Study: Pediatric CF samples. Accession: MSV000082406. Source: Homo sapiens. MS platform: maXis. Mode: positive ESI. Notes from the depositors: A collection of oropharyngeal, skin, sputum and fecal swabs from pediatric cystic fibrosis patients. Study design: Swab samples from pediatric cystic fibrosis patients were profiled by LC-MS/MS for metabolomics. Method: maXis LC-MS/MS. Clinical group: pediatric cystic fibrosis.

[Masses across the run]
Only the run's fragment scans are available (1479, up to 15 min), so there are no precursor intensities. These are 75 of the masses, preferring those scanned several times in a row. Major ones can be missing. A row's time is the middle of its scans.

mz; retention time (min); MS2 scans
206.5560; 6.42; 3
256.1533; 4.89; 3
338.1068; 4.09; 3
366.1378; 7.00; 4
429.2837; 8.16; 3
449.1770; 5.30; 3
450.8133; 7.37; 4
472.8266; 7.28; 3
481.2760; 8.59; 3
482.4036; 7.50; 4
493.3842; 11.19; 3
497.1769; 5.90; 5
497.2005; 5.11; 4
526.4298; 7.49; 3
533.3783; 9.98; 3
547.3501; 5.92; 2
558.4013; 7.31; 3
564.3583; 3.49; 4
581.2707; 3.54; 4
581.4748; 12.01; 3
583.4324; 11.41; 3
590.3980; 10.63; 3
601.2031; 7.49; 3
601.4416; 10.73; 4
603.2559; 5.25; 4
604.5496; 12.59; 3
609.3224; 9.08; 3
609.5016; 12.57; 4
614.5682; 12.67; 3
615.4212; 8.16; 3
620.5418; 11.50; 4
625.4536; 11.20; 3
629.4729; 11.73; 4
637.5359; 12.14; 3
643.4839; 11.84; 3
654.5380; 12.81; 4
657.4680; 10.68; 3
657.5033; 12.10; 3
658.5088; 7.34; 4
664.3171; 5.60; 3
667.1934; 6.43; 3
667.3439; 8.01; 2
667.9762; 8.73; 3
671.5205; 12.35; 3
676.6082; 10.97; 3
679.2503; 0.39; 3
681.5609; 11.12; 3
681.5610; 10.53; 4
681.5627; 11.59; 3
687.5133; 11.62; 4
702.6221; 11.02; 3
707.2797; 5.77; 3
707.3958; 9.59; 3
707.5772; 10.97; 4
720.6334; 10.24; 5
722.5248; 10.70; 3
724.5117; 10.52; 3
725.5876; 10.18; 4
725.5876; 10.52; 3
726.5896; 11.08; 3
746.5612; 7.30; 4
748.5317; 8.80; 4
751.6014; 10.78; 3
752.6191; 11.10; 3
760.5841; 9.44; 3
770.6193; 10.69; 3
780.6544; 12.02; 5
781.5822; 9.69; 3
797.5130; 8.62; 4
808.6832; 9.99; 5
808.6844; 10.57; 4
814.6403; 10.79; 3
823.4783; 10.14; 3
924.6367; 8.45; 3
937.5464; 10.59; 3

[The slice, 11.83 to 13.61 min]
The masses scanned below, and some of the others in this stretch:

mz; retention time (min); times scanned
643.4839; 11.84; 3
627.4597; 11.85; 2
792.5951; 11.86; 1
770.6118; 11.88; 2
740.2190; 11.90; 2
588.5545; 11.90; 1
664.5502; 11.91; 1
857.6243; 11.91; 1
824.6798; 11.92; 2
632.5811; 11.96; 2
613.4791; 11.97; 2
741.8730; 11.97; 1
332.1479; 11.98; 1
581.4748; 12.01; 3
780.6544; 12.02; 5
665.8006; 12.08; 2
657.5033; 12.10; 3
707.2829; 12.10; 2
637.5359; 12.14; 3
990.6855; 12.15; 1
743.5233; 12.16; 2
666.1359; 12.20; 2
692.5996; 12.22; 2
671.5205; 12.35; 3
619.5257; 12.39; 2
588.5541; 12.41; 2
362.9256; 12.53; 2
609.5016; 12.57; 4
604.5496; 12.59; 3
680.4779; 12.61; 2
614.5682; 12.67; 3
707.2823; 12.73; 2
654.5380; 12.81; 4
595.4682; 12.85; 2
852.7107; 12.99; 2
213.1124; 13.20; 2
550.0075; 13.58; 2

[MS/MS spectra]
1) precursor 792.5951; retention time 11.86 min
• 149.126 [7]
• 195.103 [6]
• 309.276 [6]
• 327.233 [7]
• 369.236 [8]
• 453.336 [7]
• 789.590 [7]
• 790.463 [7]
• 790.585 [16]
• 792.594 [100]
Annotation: The ion is C44H83NNaO9+. Another ion of the same compound would help confirm this.

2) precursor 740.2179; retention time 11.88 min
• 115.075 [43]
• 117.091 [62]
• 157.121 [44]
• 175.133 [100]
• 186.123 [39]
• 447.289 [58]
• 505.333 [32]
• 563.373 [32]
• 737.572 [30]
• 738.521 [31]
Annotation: Low-mass fragments fit 117.091 C6H13O2+.

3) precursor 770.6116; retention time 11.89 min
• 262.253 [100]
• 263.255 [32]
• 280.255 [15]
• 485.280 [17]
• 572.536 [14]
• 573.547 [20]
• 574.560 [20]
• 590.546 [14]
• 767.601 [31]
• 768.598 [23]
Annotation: Likely formula C44H83NO9 ([M+H]+, ion C44H84NO9+).

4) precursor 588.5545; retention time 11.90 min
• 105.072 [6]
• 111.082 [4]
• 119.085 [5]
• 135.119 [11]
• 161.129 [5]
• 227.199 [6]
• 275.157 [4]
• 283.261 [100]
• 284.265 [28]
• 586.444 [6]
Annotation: Likely formula C35H70O5 ([M+NH4]+, ion C35H74NO5+). This scan alone may not settle the call. (p = 0.83).
Fragment ions:
119.085 C9H11+
227.199 C14H27O2+
283.261 C18H35O2+
Structure candidates for C35H70O5 [M+NH4]+, most likely first:
2-[2-(2-tridecoxyethoxy)ethoxy]ethyl hexadecanoate, CCCCCCCCCCCCCCCC(=O)OCCOCCOCCOCCCCCCCCCCCCC, p=42%
not listed, p=58%

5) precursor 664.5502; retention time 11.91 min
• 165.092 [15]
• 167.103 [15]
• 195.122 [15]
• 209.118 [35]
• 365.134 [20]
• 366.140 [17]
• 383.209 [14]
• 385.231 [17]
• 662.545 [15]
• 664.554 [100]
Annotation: Tentative composition C40H74NO6+.

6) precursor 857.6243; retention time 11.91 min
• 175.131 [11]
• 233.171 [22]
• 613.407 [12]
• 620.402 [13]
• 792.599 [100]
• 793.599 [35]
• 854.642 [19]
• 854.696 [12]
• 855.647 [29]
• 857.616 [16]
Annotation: Tentative composition C46H90NaO12+. Another ion of the same compound would help confirm this.

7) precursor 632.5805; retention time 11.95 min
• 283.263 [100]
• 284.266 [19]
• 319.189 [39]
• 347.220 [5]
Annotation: Tentatively CCCCCCCCCCCCCCCC(=O)OCCOCCOCCOCCOCCCCCCCCCCCCC or a related isomer (C37H74O6, [M+NH4]+). (p = 0.51).
Fragment ions:
283.263 C18H35O2+
Structure candidates for C37H74O6 [M+NH4]+, most likely first:
CCCCCCCCCCCCCCCC(=O)OCCOCCOCCOCCOCCCCCCCCCCCCC, p=39%
not listed, p=61%

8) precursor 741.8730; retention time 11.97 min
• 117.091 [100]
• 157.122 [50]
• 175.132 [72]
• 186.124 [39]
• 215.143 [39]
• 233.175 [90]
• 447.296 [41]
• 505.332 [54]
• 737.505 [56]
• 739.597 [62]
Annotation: Low-mass fragments fit 157.122 C9H17O2+, 117.091 C6H13O2+.

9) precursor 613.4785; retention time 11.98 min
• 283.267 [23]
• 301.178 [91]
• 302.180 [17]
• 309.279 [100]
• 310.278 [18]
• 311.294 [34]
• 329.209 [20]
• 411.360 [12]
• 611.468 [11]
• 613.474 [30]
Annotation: Tentative composition C39H65O5+. This scan alone may not settle the call. (p = 0.74).
Fragment ions:
301.178 C19H25O3+
309.279 C20H37O2+
311.294 C20H39O2+
329.209 C21H29O3+
411.360 C29H47O+

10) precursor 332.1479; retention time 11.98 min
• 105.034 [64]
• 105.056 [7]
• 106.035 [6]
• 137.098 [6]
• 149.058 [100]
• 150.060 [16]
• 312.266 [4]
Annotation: Best structure, with high confidence: Diethylene glycol dibenzoate, O=C(OCCOCCOC(=O)c1ccccc1)c1ccccc1 (C18H18O5, [M+NH4]+). This scan alone may not settle the call. (p = 0.91).
Fragment ions:
105.034 C7H5O+ benzoyl
149.058 C9H9O2+ (piece *CCOC(=O)c1ccccc1)
Structure candidates for C18H18O5 [M+NH4]+, most likely first:
Diethylene glycol dibenzoate, O=C(OCCOCCOC(=O)c1ccccc1)c1ccccc1, p=91%
not listed, p=9%

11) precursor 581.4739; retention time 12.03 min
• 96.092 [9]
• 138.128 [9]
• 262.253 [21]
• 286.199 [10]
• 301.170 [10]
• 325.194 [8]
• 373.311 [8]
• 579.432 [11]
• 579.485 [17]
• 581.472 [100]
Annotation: Tentative composition C33H66NaO6+. Another ion of the same compound would help confirm this.

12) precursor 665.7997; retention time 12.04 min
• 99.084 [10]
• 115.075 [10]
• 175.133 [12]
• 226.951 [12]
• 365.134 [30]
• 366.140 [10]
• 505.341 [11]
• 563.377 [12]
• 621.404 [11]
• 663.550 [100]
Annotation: Low-mass fragments fit 115.075 C6H11O2+.

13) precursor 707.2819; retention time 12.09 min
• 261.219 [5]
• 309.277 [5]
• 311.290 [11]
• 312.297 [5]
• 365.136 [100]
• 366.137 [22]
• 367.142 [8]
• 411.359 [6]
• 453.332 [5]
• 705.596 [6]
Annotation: Tentative composition C40H44NaO10+. This scan alone may not settle the call. (p = 0.71).
Fragment ions:
261.219 C16H30NaO+

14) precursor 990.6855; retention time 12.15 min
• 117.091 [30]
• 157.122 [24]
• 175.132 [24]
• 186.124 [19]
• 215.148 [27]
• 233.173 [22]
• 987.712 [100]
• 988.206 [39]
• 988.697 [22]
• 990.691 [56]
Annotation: Low-mass fragments fit 157.122 C9H17O2+, 117.091 C6H13O2+.

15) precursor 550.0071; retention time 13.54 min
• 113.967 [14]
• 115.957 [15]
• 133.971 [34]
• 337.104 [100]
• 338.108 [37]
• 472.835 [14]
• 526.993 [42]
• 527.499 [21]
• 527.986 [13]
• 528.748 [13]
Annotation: Likely inorganic or metal-containing ion. (p = 0.65)

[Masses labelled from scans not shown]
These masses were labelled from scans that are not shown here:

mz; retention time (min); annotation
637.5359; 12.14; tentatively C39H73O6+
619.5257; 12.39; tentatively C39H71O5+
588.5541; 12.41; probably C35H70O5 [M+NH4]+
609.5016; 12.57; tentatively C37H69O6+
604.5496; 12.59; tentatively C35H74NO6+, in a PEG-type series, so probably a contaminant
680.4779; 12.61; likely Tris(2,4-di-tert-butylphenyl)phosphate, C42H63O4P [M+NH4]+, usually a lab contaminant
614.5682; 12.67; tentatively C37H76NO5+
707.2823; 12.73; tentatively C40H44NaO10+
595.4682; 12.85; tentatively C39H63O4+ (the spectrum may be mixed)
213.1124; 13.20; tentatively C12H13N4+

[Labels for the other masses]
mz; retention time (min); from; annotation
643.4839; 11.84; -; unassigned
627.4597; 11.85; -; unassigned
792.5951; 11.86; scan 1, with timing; probably [M+Na]+ of the molecule that gives 770.6118 (C44H83NO9)
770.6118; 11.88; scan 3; probably C44H83NO9 [M+H]+
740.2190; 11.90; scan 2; unassigned
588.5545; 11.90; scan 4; probably C35H70O5 [M+NH4]+
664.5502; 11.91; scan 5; tentatively C40H74NO6+
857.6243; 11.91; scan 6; tentatively C46H90NaO12+
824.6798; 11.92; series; probably a PEG-type polymer or detergent, one of a series 44.026 Da apart in neutral mass
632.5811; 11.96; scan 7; tentatively CCCCCCCCCCCCCCCC(=O)OCCOCCOCCOCCOCCCCCCCCCCCCC or an isomer, C37H74O6 [M+NH4]+, usually a lab contaminant
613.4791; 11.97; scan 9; tentatively C39H65O5+
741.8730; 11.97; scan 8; unassigned
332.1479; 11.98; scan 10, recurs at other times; likely Diethylene glycol dibenzoate, C18H18O5 [M+NH4]+, usually a lab contaminant (perhaps background, or a peak's tail)
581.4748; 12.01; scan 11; tentatively C33H66NaO6+
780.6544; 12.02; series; probably a PEG-type polymer or detergent, one of a series 44.026 Da apart in neutral mass
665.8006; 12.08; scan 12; unassigned
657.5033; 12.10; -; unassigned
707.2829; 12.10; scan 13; tentatively C40H44NaO10+
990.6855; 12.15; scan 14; unassigned
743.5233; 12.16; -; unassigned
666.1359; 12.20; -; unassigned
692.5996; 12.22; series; probably a PEG-type polymer or detergent, one of a series 44.026 Da apart in neutral mass
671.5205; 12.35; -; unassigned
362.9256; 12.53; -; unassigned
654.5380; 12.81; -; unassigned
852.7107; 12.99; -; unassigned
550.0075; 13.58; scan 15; probably an inorganic or metal-containing ion

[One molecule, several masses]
- At 11.88 min, 2 masses probably come from one molecule, C44H83NO9: 770.6118 [M+H]+ and 792.5951 [M+Na]+.